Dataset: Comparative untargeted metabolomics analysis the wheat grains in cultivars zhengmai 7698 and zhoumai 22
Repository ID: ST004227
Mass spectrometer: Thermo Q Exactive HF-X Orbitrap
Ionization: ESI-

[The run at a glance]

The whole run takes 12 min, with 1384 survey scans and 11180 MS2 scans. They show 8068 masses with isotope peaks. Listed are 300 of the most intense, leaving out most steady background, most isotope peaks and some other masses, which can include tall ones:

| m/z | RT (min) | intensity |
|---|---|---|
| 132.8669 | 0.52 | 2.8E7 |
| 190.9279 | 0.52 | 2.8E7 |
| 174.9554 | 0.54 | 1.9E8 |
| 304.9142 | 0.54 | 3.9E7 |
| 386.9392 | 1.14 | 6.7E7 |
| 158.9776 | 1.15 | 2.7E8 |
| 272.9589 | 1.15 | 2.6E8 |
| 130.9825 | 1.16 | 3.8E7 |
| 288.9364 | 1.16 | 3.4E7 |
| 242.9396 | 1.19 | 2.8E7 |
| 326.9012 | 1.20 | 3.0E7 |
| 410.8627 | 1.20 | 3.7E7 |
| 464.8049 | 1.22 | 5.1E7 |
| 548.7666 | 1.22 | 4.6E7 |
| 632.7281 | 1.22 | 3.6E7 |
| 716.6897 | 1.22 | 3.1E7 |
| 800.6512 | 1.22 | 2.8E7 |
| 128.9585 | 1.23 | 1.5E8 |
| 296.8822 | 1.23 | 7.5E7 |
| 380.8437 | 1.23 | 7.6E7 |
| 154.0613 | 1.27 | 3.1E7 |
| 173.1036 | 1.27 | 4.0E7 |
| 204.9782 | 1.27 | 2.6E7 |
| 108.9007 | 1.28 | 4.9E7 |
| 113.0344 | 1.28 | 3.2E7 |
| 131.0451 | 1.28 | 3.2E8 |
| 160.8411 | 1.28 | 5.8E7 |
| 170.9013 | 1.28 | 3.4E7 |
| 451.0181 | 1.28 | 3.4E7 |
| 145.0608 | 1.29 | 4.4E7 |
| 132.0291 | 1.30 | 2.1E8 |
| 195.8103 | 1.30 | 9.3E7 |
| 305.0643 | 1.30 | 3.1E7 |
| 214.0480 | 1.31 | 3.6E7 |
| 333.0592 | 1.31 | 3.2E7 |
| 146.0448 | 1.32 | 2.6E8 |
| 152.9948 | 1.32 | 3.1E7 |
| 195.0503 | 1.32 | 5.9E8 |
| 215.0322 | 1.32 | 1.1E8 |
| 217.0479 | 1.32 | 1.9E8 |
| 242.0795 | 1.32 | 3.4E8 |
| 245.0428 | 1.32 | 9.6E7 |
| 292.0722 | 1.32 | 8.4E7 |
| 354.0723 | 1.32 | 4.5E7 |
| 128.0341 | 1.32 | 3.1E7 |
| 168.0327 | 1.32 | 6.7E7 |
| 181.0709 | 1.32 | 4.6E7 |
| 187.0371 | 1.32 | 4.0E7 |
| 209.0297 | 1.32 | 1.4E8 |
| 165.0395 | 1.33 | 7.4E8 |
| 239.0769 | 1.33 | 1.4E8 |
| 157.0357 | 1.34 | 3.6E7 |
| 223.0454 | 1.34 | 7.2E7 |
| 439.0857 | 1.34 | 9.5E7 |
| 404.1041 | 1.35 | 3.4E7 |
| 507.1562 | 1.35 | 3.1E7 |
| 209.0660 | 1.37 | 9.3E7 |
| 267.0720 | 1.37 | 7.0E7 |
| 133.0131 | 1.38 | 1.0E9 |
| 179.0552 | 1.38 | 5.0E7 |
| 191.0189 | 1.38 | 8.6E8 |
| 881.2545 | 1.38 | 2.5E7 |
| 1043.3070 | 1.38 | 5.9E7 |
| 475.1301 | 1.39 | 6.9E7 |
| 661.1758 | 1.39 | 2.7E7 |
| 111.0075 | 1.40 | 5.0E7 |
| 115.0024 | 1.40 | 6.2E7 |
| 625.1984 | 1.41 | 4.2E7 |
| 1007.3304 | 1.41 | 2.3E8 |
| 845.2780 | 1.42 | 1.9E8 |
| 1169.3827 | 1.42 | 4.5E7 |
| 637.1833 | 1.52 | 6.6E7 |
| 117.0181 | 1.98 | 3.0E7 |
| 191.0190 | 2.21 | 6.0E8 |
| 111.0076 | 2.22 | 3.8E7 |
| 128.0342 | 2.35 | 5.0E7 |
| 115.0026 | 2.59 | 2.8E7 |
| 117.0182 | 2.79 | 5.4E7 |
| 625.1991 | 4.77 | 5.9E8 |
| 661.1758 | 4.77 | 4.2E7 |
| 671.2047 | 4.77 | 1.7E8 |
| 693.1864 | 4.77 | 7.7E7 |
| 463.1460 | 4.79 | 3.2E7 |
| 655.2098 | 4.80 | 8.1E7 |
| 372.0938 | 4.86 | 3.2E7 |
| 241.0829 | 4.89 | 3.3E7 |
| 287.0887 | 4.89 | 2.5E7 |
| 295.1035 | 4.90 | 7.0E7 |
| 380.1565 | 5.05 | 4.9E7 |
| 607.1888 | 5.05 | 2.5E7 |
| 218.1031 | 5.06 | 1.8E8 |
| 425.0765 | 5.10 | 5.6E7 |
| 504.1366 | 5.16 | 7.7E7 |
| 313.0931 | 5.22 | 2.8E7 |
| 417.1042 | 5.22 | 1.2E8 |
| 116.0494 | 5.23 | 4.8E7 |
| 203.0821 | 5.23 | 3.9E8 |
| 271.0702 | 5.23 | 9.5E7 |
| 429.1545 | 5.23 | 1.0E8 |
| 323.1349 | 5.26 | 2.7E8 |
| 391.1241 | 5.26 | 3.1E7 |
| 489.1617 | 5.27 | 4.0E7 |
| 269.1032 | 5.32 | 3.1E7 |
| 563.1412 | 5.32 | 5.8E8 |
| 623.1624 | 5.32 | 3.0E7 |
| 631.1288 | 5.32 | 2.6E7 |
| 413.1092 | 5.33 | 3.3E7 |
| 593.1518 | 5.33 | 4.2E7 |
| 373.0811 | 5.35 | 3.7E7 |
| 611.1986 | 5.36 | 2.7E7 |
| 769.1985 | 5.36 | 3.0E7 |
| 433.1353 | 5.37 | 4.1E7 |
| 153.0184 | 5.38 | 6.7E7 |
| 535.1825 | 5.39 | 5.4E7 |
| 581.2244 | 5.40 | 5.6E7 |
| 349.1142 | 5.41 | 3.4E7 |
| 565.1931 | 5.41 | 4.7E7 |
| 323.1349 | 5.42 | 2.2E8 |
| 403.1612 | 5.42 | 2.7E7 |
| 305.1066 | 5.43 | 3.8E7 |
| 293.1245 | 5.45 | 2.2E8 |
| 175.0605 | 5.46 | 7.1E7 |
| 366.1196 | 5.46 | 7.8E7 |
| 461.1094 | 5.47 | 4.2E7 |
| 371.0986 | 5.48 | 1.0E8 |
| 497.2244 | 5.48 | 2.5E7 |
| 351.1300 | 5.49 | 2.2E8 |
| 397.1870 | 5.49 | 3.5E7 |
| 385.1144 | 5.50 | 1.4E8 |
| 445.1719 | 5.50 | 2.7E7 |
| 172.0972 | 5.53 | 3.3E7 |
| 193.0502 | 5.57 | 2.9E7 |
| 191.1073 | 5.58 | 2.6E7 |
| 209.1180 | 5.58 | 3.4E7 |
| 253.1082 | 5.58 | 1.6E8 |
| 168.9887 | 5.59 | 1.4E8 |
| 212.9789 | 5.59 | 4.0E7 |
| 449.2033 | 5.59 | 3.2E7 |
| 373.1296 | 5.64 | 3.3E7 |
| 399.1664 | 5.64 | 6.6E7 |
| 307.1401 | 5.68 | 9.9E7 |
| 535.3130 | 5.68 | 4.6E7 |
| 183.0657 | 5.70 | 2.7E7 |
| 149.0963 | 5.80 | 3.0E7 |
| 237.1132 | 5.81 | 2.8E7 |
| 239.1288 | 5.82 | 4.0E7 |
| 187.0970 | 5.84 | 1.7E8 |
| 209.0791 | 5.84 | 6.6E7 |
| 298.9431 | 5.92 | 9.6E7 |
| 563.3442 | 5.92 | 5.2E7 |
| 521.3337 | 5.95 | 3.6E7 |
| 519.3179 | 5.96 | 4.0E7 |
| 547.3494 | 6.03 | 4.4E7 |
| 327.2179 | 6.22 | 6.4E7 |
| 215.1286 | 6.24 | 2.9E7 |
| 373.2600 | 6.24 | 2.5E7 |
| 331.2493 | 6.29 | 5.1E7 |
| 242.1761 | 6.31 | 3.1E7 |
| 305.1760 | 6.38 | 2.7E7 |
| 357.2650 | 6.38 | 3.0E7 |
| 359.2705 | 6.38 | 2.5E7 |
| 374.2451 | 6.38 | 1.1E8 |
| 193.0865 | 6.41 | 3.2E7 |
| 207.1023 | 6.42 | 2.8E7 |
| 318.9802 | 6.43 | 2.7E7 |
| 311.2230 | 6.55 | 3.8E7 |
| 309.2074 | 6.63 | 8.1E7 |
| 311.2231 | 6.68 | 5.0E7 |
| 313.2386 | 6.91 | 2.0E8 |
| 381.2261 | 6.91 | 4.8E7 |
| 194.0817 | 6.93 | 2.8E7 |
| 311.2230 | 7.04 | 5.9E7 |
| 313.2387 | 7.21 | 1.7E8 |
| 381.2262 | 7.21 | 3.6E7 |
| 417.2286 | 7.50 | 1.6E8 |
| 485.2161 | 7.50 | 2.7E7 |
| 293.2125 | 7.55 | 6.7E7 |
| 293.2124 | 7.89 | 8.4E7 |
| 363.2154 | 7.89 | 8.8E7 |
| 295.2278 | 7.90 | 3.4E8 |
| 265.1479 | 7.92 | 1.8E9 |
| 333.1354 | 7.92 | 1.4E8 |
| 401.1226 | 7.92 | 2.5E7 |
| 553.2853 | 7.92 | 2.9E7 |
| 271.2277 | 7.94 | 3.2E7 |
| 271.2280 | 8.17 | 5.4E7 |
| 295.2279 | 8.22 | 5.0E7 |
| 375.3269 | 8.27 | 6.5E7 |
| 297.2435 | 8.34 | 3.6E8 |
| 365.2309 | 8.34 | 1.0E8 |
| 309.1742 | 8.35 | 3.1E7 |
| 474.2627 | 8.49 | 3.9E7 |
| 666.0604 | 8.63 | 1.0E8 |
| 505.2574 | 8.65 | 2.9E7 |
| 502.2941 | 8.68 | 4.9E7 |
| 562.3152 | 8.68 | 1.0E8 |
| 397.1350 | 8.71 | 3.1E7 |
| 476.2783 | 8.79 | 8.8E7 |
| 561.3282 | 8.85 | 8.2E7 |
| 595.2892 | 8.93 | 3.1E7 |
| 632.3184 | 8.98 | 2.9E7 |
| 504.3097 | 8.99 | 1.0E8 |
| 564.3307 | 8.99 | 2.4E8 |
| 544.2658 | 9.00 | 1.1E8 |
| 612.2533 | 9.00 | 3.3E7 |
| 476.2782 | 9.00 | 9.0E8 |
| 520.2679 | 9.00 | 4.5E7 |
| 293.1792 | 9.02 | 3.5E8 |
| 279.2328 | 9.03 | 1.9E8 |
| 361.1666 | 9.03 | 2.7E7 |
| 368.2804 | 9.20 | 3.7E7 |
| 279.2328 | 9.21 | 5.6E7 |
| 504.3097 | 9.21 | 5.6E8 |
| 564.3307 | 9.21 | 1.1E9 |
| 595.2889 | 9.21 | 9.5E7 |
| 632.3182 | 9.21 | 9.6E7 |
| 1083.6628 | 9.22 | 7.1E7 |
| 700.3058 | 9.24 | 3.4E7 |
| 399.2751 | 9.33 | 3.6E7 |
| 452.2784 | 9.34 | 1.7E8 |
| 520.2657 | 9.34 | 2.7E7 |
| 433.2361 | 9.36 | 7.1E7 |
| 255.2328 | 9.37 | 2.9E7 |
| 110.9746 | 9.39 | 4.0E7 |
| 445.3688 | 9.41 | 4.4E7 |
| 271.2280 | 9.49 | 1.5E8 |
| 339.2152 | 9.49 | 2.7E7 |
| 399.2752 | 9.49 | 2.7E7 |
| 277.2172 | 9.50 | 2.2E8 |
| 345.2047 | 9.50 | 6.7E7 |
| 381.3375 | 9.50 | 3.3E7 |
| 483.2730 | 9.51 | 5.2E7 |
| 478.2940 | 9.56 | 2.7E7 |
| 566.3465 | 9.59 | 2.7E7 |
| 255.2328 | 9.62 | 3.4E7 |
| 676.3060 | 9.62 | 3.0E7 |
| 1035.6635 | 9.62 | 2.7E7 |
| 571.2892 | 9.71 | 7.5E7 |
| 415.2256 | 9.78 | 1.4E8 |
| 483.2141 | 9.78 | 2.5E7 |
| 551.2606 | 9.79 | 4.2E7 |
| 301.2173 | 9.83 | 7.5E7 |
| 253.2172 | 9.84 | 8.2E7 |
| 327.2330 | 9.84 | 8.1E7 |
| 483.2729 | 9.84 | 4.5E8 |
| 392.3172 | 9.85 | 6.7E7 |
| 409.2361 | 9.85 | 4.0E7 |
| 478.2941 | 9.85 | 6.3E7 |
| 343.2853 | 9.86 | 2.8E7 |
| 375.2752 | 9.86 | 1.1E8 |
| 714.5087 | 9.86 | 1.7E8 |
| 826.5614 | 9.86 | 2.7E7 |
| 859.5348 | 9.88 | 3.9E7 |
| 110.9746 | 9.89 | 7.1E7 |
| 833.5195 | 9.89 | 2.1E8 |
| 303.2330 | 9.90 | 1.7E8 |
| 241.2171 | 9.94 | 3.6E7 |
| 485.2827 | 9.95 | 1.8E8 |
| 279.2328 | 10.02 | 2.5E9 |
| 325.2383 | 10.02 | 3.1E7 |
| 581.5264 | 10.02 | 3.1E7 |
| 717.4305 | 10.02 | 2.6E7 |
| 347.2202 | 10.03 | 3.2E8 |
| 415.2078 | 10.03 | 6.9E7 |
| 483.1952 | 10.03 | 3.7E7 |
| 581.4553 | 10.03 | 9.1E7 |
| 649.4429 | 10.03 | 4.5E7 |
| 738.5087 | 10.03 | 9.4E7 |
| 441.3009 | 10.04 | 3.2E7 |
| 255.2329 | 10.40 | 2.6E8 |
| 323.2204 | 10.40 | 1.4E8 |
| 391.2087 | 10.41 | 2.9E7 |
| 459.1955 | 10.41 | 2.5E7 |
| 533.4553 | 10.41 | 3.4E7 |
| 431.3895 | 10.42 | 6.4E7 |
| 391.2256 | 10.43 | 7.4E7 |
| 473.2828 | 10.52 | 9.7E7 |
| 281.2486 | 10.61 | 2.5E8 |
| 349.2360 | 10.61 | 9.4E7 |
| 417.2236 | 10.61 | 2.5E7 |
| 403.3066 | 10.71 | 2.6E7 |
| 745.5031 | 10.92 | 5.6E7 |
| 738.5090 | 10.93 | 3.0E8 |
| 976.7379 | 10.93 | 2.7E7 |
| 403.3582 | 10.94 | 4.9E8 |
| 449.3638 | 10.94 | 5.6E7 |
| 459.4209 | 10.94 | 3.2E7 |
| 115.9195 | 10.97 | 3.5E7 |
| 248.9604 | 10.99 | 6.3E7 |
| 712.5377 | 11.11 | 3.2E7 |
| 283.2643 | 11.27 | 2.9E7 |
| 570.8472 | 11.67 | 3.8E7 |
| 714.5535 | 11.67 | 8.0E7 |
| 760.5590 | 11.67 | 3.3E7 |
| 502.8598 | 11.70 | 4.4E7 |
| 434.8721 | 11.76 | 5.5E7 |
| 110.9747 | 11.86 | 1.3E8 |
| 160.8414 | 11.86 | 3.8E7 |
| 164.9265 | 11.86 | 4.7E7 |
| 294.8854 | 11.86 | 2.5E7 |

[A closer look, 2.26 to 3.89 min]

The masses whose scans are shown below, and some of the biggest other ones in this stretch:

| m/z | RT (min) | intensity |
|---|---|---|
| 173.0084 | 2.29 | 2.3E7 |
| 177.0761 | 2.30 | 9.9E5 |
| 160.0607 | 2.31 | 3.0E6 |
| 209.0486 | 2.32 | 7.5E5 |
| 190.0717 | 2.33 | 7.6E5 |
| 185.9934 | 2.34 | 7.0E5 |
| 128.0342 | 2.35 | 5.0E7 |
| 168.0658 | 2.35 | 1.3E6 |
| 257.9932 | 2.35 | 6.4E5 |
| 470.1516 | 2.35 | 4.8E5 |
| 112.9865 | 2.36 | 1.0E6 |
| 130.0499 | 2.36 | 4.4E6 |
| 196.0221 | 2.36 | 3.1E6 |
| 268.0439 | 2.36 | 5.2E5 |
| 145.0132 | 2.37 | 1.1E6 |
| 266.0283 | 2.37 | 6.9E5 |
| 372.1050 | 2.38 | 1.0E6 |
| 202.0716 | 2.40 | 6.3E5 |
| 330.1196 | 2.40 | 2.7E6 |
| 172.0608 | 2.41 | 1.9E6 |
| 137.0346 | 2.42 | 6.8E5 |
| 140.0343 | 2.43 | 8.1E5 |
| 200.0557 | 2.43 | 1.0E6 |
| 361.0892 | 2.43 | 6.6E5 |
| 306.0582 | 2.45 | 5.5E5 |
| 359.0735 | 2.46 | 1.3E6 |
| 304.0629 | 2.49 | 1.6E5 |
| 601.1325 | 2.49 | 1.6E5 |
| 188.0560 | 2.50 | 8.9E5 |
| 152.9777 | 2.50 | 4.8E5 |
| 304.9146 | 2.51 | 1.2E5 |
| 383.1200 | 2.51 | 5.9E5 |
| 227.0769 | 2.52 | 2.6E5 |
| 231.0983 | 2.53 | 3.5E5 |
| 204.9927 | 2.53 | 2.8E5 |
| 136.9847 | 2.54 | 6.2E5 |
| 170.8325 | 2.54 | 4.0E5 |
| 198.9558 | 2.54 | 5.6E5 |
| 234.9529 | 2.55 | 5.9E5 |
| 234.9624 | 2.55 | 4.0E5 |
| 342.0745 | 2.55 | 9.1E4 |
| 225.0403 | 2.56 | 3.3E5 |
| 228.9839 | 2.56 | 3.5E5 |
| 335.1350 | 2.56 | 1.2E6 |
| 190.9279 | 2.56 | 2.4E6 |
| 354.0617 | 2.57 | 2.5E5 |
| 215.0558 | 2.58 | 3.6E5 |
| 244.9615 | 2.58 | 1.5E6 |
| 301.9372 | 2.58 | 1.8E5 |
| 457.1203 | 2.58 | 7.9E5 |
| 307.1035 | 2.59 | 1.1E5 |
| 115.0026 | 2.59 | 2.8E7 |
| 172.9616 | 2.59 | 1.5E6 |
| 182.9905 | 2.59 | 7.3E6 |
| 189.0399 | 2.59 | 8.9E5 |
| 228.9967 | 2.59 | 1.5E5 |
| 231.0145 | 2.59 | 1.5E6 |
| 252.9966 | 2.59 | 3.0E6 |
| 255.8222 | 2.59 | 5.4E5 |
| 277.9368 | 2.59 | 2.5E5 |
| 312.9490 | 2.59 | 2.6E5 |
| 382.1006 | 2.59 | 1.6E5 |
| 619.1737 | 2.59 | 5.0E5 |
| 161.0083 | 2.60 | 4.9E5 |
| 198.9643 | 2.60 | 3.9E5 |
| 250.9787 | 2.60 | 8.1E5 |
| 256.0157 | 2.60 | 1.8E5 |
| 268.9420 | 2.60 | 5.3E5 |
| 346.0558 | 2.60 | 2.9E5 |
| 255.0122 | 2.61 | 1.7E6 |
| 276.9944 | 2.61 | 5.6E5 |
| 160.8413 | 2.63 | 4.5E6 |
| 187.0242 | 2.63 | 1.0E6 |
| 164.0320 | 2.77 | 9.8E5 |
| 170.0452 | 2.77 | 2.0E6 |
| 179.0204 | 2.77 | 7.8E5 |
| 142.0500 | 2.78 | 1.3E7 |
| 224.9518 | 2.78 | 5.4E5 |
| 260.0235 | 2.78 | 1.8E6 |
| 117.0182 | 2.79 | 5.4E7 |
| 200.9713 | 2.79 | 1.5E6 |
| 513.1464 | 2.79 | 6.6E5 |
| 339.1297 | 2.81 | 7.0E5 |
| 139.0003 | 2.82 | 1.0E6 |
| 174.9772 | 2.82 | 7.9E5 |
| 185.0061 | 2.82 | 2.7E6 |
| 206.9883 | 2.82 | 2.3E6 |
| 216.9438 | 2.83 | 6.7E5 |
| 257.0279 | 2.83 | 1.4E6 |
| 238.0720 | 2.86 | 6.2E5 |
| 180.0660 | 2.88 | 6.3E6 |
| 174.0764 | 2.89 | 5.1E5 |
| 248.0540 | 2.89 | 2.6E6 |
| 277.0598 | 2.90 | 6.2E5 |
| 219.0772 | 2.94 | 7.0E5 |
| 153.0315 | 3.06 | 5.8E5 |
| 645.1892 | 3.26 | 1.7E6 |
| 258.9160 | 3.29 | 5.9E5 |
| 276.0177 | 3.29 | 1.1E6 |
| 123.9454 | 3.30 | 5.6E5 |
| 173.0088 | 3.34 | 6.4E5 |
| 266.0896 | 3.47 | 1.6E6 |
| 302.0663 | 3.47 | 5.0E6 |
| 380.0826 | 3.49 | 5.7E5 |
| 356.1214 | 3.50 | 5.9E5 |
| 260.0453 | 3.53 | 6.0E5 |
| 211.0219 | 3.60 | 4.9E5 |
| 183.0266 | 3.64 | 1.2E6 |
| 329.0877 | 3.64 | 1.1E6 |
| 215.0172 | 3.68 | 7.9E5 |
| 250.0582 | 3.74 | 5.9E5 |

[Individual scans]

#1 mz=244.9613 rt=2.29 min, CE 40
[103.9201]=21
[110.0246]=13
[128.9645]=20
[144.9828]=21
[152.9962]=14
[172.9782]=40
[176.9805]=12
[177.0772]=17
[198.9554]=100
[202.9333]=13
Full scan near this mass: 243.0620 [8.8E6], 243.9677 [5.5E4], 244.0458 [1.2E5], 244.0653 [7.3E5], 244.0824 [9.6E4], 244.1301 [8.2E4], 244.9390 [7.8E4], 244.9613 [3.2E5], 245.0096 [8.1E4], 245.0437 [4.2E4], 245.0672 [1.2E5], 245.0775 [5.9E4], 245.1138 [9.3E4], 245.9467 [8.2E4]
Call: Reads as inorganic or metal-containing ion. The spectrum may be mixed.

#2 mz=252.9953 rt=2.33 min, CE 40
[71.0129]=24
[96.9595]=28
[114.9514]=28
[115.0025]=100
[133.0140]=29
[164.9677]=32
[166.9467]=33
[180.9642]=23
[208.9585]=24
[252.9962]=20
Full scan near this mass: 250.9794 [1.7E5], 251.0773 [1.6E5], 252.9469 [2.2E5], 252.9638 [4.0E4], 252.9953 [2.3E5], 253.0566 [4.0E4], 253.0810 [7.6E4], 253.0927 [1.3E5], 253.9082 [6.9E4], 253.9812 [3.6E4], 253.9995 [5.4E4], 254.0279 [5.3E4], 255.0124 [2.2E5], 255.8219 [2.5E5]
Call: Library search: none. Formula: undetermined. The spectrum may be mixed.

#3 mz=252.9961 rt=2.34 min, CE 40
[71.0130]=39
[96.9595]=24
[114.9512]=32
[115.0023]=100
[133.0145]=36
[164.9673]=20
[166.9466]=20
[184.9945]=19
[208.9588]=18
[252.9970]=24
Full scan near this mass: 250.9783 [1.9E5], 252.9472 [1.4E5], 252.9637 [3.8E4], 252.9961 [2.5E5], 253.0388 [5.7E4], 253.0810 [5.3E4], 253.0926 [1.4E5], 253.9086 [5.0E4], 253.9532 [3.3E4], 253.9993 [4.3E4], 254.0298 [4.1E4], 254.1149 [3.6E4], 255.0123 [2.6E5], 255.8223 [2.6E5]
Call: Tentative composition C10H5O8-. The spectrum may be mixed.

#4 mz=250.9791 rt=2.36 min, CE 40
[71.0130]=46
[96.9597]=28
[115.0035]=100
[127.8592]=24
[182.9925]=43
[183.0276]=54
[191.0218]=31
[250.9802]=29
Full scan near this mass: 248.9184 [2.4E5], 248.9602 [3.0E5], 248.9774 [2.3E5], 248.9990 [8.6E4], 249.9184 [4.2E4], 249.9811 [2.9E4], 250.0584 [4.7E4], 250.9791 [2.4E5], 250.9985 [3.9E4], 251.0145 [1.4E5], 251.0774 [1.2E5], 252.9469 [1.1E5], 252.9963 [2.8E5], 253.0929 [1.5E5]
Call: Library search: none. Formula: undetermined. The spectrum may be mixed.

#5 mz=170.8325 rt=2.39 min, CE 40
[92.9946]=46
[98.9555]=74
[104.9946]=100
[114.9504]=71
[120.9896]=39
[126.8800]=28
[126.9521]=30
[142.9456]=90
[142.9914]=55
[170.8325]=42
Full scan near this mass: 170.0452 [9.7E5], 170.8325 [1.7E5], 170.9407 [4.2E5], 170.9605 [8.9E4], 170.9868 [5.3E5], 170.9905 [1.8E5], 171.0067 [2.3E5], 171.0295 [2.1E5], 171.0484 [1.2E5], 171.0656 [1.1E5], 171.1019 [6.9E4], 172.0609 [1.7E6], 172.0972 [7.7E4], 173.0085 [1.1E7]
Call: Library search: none. Formula: undetermined. The spectrum may be mixed.

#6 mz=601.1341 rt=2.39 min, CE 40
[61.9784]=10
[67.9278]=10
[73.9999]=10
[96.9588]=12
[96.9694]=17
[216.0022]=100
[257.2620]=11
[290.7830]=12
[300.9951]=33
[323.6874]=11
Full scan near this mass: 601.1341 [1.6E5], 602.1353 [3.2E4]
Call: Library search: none. Candidate ion formulas, none certain: C25H30O15P- 0.30.

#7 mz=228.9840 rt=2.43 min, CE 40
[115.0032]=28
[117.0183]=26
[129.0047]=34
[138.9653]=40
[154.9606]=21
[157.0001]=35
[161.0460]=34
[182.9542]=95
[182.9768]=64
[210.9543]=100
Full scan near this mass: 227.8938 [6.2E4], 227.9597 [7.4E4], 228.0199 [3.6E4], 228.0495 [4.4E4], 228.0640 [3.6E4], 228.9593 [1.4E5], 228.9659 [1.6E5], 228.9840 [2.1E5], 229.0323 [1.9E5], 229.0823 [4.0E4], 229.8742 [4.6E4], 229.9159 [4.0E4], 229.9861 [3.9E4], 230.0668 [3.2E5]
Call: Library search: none. Formula: undetermined. Precursor loses CH2O2 to 182.9768. The spectrum may be mixed.

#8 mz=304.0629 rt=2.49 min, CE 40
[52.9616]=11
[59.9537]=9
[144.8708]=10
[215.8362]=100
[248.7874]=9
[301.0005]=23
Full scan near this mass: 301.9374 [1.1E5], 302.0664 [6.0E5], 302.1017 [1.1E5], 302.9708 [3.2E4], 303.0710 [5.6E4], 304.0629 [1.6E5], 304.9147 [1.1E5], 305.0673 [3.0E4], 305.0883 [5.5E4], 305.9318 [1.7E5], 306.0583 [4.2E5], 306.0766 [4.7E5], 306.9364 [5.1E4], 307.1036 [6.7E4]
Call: Reads as inorganic or metal-containing ion.

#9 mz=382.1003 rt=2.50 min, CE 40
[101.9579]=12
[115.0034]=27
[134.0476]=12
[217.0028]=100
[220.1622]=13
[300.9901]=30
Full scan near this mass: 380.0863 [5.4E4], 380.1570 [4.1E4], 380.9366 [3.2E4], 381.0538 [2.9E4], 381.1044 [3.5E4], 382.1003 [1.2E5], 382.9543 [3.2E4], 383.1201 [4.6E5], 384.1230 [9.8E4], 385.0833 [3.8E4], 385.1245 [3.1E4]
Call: Tentative composition C14H16N5O8-.

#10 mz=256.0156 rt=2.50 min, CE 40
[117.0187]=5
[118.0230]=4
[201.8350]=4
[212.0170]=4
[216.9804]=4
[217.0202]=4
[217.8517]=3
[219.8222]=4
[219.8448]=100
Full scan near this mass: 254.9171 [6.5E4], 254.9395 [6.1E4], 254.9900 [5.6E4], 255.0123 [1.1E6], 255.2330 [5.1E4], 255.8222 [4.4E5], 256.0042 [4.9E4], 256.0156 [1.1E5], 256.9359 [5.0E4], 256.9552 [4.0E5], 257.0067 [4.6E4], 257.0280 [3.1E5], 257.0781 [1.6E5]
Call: Reads as inorganic or metal-containing ion. The spectrum may be mixed.

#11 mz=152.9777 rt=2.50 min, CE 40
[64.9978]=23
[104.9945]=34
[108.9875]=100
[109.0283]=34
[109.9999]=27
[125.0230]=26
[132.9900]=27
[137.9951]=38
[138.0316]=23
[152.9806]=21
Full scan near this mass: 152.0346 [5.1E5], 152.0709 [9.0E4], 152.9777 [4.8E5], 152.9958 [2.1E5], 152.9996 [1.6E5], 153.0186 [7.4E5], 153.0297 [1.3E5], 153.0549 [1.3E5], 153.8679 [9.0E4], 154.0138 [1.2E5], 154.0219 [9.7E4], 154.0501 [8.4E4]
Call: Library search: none. Formula: undetermined. Precursor loses CO2 to 108.9875. The spectrum may be mixed.

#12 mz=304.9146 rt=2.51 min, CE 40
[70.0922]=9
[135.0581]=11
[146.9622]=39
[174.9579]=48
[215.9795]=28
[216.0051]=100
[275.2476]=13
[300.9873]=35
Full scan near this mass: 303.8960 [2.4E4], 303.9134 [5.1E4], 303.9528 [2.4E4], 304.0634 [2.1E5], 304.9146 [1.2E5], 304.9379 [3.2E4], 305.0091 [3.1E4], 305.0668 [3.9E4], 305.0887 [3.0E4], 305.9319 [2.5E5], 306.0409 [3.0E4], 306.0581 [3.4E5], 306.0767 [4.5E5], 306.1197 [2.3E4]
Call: Reads as inorganic or metal-containing ion. This scan alone may not settle the call. The spectrum may be mixed.

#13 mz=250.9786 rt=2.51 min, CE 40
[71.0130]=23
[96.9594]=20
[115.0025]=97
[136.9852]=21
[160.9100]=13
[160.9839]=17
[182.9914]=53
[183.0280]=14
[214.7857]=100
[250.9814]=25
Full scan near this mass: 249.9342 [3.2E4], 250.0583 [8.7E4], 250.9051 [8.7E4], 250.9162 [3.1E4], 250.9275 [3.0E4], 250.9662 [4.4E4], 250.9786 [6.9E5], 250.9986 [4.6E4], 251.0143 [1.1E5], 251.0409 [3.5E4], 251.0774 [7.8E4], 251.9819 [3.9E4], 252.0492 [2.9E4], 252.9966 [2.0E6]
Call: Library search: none. Formula: undetermined.

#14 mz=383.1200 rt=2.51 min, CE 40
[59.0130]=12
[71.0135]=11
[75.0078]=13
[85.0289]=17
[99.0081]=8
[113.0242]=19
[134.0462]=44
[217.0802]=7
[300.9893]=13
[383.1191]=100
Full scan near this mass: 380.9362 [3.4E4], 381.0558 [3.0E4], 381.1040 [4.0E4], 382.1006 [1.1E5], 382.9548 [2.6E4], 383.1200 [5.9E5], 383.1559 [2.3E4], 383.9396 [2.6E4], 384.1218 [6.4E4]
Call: Tentative composition C14H23O12-. This scan alone may not settle the call.
Ranked candidates for C14H24O12 [M-H]-:
  0.11 COCC1OC(OC2C(C(=O)O)OC(O)C(O)C2O)C(O)C(O)C1OC
  0.06 CC(=O)C1(O)OC(CO)C(OC2OC(CO)C(O)C(O)C2O)C(O)C1O
  0.03 COC(=O)C1OC(OC2C(O)C(CO)OC(OC)C2O)C(O)C(O)C1O
  0.80 not listed
Peak formulas, by exact mass:
  m/z 383.1191 C14H23O12- (precursor)
  m/z 113.0242 C5H5O3-
  m/z 99.0081 C4H3O3-
  m/z 85.0289 C4H5O2-
  m/z 75.0078 C2H3O3-
  m/z 71.0135 C3H3O2-
  m/z 59.0130 C2H3O2-

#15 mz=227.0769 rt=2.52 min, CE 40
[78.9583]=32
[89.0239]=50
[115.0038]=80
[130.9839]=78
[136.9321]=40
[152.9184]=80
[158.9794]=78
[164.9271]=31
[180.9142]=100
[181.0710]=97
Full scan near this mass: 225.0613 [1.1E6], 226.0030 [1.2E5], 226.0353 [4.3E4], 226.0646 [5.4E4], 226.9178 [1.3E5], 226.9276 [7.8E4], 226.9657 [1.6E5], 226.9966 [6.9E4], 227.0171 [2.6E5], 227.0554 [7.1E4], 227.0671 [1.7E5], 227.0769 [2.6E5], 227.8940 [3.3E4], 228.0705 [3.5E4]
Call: The ion is C7H15O8-. Much of the strong signal is not assigned to this ion. The spectrum may be mixed.

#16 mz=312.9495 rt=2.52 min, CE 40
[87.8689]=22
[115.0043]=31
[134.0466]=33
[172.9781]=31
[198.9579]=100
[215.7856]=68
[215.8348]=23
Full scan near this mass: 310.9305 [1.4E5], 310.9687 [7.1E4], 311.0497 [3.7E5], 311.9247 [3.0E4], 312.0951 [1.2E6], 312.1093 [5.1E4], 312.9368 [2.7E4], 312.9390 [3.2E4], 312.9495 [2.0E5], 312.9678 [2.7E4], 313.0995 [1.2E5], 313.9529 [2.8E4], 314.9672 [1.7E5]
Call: Reads as inorganic or metal-containing ion. The spectrum may be mixed.

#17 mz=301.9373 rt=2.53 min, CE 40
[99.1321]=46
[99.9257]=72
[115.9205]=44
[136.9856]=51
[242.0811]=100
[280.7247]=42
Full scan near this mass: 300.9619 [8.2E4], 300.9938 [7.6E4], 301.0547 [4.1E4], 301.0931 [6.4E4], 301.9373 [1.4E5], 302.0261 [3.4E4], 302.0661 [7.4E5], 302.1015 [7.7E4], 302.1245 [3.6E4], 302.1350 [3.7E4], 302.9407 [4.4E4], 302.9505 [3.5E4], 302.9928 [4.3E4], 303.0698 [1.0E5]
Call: Reads as inorganic or metal-containing ion. The spectrum may be mixed.

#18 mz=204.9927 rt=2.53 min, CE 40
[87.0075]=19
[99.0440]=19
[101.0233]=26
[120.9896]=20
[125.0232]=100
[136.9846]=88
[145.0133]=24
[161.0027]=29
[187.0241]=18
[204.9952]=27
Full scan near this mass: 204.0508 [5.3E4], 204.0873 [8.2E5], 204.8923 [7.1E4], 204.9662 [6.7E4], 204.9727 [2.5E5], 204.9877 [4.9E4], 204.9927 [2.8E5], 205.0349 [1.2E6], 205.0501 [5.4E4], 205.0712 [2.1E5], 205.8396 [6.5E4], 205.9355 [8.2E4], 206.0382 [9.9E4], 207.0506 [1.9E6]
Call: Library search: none. Formula: undetermined. The spectrum may be mixed.

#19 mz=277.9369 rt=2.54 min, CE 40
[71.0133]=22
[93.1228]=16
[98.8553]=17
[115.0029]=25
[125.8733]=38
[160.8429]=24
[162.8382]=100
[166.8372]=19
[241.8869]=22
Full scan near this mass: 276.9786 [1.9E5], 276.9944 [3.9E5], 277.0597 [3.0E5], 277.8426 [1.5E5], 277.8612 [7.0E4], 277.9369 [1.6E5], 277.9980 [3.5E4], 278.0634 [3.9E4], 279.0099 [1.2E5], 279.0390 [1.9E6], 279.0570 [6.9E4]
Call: Reads as inorganic or metal-containing ion. The spectrum may be mixed.

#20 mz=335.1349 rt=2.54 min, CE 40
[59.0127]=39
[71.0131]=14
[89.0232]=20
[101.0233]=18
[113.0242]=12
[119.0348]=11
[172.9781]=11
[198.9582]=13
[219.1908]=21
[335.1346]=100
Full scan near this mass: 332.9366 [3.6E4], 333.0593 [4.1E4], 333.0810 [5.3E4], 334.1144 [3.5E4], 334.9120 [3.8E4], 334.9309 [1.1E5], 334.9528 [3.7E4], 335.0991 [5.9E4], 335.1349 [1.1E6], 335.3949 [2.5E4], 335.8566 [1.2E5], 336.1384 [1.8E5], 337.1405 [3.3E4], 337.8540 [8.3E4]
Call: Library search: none. Formula: undetermined.

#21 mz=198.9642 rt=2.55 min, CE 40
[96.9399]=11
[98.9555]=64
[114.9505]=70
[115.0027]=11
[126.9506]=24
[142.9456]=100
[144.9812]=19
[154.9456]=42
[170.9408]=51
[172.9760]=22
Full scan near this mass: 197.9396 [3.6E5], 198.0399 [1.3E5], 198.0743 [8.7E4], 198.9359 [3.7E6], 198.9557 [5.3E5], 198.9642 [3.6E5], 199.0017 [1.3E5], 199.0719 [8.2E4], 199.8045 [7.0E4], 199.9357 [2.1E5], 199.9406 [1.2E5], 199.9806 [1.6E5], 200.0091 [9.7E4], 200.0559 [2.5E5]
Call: Reads as inorganic or metal-containing ion. The spectrum may be mixed.

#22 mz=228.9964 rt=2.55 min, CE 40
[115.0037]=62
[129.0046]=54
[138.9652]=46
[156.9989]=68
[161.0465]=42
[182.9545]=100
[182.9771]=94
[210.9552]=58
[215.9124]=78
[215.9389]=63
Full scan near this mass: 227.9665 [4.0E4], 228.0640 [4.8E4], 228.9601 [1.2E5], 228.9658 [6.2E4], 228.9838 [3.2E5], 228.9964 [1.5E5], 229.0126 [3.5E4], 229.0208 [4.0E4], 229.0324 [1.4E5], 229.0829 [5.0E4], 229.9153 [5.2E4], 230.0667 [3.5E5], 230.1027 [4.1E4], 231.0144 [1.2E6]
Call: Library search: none. Formula: undetermined. Precursor loses C2H6O to 182.9545. The spectrum may be mixed.

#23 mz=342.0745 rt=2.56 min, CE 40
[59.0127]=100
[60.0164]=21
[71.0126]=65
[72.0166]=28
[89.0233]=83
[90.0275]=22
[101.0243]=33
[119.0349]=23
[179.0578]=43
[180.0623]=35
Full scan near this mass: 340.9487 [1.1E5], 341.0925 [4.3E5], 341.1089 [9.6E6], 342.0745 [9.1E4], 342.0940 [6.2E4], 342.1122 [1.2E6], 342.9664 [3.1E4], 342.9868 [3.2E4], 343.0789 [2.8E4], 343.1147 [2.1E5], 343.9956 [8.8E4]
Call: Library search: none. Formula: undetermined. The spectrum may be mixed.

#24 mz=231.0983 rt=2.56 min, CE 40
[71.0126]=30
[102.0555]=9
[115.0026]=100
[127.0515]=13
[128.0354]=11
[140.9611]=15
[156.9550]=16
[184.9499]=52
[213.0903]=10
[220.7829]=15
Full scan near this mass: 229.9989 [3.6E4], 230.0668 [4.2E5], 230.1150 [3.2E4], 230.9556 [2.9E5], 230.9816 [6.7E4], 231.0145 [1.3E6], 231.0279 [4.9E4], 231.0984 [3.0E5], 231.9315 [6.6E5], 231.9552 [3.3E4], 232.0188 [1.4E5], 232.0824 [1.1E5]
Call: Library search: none. Formula: undetermined. The spectrum may be mixed.

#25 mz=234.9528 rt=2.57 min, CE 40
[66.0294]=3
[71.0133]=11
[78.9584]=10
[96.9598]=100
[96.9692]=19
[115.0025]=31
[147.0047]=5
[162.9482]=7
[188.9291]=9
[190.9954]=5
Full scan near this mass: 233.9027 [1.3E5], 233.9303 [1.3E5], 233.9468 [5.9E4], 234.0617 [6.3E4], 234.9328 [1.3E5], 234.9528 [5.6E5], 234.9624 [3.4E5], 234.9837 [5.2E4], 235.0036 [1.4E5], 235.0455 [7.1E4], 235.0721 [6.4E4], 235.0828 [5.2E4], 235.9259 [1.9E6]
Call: Reads as inorganic or metal-containing ion. The spectrum may be mixed.

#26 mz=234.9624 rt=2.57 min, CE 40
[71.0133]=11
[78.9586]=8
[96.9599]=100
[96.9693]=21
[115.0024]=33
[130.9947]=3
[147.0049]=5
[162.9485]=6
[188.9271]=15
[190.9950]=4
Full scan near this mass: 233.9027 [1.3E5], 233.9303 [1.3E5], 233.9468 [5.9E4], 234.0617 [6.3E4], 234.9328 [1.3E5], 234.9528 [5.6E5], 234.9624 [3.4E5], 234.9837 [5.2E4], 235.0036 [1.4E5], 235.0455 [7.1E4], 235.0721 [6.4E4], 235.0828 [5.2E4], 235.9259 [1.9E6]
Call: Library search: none. Formula: undetermined. The spectrum may be mixed.

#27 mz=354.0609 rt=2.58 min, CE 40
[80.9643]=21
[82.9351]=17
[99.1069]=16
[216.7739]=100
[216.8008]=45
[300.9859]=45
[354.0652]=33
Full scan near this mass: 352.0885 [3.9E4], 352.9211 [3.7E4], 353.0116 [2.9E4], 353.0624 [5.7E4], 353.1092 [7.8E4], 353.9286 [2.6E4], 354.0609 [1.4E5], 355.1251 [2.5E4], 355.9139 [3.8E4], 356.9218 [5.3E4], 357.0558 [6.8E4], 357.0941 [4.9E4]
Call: Reads as inorganic or metal-containing ion.

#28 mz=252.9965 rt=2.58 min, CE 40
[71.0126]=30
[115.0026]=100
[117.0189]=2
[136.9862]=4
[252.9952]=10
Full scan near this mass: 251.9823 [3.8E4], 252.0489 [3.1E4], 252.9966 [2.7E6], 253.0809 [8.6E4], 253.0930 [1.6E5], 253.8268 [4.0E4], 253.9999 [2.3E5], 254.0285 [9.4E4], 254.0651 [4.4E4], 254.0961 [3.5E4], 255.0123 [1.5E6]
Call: Tentative composition C10H5O8-.

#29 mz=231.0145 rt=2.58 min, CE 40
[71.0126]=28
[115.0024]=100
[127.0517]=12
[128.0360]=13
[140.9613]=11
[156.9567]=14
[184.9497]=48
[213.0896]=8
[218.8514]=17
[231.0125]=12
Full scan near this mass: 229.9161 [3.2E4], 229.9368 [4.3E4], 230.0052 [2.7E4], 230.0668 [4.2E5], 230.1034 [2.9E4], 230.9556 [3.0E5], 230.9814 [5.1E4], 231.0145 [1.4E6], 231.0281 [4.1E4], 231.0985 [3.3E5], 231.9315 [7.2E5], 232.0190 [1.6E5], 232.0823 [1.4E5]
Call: Tentative composition C8H7O8-.
Peak formulas, by exact mass:
  m/z 231.0125 C8H7O8- (precursor)
  m/z 115.0024 C4H3O4- loss of C4H4O4
  m/z 71.0126 C3H3O2- loss of C5H4O6

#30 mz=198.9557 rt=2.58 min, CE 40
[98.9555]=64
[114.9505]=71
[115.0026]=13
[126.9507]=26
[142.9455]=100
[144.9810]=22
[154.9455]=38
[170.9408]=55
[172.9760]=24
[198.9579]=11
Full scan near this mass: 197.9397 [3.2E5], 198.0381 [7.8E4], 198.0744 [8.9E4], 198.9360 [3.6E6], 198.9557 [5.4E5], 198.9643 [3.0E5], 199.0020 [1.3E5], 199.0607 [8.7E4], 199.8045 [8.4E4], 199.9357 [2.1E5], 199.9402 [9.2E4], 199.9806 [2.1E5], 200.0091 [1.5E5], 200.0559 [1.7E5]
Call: Reads as inorganic or metal-containing ion. The spectrum may be mixed.

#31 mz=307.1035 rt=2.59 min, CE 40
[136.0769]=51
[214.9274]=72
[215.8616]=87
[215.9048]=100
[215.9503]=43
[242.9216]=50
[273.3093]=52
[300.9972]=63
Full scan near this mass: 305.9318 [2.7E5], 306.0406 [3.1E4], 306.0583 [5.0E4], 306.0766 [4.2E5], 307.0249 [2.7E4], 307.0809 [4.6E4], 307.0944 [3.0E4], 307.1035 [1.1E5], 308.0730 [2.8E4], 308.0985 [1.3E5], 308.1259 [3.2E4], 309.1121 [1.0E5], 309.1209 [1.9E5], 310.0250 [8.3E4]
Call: Tentative composition C12H19O9-. This ion alone may not settle the call. Much of the strong signal is not assigned to this ion.

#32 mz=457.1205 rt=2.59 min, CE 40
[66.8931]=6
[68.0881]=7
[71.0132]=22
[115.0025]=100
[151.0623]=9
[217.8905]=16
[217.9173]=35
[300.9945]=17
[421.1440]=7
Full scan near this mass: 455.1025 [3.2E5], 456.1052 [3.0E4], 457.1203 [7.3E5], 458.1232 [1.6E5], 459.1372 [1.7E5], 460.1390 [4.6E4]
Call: Tentative composition C16H25O15-.
Ranked candidates for C16H26O15 [M-H]-:
  0.11 O=C(O)CC(O)C(=O)OCC1OC(O)C(O)C(O)C1OC1OC(CO)C(O)C(O)C1O
  0.06 O=CC(OC1OC(CO)C(O)C(O)C1O)(OC1OC(CO)C(O)C(O)C1O)C(=O)CO
  0.83 not listed
Peak formulas, by exact mass:
  m/z 115.0025 C4H3O4-
  m/z 71.0132 C3H3O2-

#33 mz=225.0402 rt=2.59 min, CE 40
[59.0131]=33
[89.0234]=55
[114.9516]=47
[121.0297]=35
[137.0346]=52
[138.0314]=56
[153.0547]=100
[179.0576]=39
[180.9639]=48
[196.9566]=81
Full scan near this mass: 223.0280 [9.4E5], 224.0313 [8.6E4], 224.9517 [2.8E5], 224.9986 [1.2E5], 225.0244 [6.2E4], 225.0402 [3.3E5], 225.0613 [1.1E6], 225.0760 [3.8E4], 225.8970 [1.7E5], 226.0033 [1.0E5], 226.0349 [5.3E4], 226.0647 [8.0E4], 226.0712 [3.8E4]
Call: The ion is C10H9O6-. This scan alone may not settle the call. The spectrum may be mixed.

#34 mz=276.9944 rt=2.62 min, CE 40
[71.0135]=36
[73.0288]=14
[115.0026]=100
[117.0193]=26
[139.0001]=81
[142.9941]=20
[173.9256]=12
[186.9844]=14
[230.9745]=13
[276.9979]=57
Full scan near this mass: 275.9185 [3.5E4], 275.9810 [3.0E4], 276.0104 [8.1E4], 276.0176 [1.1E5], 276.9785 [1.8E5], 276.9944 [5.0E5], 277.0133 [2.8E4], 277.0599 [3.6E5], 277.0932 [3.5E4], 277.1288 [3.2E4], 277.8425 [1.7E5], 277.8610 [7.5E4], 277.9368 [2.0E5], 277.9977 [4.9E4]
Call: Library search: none. Formula: undetermined. The spectrum may be mixed.

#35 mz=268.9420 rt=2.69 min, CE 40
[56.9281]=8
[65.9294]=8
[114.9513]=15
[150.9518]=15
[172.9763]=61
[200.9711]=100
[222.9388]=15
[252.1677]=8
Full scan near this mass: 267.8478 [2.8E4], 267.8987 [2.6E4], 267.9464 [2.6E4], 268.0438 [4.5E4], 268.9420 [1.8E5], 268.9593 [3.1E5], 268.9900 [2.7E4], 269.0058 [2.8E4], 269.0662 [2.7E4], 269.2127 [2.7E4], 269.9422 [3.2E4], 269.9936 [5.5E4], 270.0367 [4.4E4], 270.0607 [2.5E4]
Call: Reads as inorganic or metal-containing ion. The spectrum may be mixed.

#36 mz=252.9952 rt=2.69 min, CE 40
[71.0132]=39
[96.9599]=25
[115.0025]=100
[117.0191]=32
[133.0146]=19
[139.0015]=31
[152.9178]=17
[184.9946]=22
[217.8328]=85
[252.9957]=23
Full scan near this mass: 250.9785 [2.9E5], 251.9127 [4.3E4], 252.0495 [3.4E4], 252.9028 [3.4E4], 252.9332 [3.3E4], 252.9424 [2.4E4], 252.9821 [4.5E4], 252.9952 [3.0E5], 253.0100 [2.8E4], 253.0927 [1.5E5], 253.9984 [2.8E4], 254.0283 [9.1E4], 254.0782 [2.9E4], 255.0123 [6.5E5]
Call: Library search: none. Formula: undetermined. The spectrum may be mixed.

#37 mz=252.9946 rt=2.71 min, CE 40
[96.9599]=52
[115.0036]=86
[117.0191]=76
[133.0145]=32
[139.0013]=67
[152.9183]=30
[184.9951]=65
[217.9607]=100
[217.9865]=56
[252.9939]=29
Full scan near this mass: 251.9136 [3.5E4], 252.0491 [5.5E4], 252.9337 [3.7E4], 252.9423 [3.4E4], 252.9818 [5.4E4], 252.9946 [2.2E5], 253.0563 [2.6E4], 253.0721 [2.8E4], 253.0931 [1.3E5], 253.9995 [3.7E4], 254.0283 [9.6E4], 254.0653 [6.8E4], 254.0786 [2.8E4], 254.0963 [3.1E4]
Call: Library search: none. Formula: undetermined. The spectrum may be mixed.

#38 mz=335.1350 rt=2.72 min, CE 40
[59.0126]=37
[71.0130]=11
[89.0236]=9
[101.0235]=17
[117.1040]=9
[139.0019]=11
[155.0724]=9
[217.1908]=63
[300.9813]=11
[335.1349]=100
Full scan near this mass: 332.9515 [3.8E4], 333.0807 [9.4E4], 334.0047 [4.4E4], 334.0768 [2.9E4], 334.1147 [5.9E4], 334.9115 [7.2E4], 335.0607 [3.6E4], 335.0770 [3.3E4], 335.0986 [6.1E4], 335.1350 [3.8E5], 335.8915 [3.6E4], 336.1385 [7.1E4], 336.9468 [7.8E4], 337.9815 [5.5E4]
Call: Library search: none. Formula: undetermined.

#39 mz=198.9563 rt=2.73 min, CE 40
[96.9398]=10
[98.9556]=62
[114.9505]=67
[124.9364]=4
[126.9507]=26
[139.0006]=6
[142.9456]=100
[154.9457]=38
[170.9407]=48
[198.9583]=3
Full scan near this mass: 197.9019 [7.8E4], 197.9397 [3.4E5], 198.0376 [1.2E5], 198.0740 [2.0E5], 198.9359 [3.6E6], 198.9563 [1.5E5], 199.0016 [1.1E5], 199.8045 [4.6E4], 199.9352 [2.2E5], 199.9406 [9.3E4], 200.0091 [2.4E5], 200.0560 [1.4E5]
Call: Reads as inorganic or metal-containing ion. The spectrum may be mixed.

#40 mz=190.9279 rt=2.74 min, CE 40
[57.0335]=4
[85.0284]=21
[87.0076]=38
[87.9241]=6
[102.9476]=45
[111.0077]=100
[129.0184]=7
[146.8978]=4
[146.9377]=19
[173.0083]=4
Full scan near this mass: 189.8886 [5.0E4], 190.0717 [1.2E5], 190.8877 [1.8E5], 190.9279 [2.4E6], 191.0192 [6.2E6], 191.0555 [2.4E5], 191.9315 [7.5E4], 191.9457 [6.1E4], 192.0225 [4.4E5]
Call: Reads as inorganic or metal-containing ion. The spectrum may be mixed.

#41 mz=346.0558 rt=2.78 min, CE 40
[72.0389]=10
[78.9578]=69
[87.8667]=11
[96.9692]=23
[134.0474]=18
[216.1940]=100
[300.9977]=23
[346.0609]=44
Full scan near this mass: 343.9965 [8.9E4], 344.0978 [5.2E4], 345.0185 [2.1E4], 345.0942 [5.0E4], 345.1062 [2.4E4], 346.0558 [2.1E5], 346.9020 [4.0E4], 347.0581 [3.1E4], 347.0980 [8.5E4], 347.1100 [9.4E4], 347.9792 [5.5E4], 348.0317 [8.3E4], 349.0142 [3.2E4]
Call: The ion is C10H13N5O7P-.

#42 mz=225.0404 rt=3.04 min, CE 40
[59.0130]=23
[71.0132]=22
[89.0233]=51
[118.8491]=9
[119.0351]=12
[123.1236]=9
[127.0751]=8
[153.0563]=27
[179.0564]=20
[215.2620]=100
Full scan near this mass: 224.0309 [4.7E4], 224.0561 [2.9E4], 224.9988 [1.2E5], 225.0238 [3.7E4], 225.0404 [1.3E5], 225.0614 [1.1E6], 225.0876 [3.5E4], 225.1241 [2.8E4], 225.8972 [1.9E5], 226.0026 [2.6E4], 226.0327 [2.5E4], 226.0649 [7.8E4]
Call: Tentative composition C10H9O6-. This scan alone may not settle the call. The spectrum may be mixed.

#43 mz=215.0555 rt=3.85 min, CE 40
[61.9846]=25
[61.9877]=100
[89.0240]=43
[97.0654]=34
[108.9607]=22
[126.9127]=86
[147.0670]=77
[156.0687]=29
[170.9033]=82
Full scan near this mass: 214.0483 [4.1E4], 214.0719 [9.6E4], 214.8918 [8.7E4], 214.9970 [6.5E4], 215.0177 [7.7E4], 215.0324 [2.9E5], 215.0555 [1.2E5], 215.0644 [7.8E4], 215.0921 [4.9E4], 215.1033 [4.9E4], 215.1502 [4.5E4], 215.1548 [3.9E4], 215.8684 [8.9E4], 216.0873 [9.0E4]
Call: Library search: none. Formula: undetermined. The spectrum may be mixed.

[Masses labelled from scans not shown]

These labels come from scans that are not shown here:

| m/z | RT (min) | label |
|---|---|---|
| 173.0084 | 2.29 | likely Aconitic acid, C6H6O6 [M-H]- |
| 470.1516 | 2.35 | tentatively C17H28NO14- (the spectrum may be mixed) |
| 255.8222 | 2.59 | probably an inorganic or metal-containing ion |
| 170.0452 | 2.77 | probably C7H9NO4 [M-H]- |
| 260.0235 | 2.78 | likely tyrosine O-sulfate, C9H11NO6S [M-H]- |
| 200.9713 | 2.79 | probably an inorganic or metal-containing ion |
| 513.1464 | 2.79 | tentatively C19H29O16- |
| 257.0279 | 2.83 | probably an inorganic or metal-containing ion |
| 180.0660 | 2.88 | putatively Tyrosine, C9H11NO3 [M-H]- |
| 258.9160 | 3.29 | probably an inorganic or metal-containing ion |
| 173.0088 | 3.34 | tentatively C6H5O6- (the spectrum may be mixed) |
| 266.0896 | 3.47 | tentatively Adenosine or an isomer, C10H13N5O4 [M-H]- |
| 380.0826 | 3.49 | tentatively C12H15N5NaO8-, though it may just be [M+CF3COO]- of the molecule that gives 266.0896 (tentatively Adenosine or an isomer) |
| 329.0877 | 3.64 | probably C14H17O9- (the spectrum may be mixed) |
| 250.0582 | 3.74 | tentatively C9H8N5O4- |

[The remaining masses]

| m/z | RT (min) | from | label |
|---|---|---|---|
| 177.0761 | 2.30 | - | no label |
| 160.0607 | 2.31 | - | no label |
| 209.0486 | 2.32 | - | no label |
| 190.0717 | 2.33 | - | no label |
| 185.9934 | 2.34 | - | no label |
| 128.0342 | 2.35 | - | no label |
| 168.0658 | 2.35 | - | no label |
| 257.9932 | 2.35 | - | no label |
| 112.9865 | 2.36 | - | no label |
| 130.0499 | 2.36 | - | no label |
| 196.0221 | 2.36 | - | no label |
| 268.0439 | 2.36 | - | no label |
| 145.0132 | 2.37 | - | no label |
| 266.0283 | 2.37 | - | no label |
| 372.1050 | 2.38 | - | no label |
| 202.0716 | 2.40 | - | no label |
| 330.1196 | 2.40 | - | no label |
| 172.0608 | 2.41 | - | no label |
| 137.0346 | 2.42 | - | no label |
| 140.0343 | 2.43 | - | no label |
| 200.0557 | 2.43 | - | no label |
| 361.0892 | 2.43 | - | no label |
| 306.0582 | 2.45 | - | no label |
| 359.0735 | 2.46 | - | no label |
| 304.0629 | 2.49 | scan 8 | probably an inorganic or metal-containing ion |
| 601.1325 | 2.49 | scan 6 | no label |
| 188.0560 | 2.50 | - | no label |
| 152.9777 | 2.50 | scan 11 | no label |
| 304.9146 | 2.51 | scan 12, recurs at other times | probably an inorganic or metal-containing ion (perhaps background, or a peak's tail) |
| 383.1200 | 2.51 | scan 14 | tentatively C14H23O12- |
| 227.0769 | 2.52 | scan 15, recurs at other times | probably C7H15O8- (the spectrum may be mixed) (perhaps background, or a peak's tail) |
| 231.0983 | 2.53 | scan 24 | no label |
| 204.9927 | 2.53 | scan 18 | no label |
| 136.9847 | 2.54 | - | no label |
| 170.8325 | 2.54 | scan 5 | no label |
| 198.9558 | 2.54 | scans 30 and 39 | probably an inorganic or metal-containing ion |
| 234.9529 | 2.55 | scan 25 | probably an inorganic or metal-containing ion |
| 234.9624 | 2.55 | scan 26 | no label |
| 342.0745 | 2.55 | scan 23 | no label |
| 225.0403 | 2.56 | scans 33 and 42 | probably C10H9O6- (the spectrum may be mixed) |
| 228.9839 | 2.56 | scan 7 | no label |
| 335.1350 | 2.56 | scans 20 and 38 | no label |
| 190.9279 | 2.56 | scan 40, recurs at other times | probably an inorganic or metal-containing ion (perhaps background, or a peak's tail) |
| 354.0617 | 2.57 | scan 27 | probably an inorganic or metal-containing ion |
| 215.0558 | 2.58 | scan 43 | no label |
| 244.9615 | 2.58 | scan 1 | probably an inorganic or metal-containing ion |
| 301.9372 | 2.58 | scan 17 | probably an inorganic or metal-containing ion |
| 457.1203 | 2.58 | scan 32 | tentatively C16H25O15- |
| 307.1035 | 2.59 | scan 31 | tentatively C12H19O9- (the spectrum may be mixed) |
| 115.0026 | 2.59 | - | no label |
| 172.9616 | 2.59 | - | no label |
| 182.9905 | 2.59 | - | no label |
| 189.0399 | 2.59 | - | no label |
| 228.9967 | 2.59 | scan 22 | no label |
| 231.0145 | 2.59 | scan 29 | tentatively C8H7O8- |
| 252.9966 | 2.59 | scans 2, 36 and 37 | no label |
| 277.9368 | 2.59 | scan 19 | probably an inorganic or metal-containing ion |
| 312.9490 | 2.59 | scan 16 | probably an inorganic or metal-containing ion |
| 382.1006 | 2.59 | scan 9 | tentatively C14H16N5O8- |
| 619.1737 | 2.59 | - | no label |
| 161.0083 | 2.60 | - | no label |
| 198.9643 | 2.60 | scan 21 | probably an inorganic or metal-containing ion |
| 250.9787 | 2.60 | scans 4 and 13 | no label |
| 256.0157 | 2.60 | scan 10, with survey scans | probably an isotope peak of 255.0122 |
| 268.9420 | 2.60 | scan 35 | probably an inorganic or metal-containing ion |
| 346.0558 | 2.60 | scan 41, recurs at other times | probably C10H13N5O7P- (perhaps background, or a peak's tail) |
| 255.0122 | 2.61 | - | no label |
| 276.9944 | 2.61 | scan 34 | no label |
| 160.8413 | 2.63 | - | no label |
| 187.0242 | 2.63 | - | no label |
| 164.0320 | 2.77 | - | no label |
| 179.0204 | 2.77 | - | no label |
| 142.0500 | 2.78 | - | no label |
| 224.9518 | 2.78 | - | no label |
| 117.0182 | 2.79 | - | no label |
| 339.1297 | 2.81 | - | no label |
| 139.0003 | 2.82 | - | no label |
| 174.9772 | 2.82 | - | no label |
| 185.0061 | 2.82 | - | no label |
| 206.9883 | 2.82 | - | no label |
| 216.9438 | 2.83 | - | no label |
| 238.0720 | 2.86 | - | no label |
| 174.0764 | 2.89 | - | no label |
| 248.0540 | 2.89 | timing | probably [M-H+HCOONa]- of the molecule that gives 180.0660 (putatively Tyrosine) |
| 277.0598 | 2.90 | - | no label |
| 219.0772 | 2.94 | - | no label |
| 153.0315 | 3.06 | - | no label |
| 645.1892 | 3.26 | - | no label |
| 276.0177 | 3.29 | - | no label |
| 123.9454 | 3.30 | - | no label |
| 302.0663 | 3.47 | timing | probably [M+Cl]- of the molecule that gives 266.0896 (tentatively Adenosine or an isomer) |
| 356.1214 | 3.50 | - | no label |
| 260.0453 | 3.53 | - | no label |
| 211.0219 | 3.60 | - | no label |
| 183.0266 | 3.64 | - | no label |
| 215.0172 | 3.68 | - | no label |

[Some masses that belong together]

- At 2.88 min, 2 masses probably come from one molecule, putatively Tyrosine (C9H11NO3): 180.0660 [M-H]- and 248.0540 [M-H+HCOONa]-.
- At 3.47 min, 2 masses probably come from one molecule, tentatively Adenosine or an isomer (C10H13N5O4): 266.0896 [M-H]- and 302.0663 [M+Cl]-.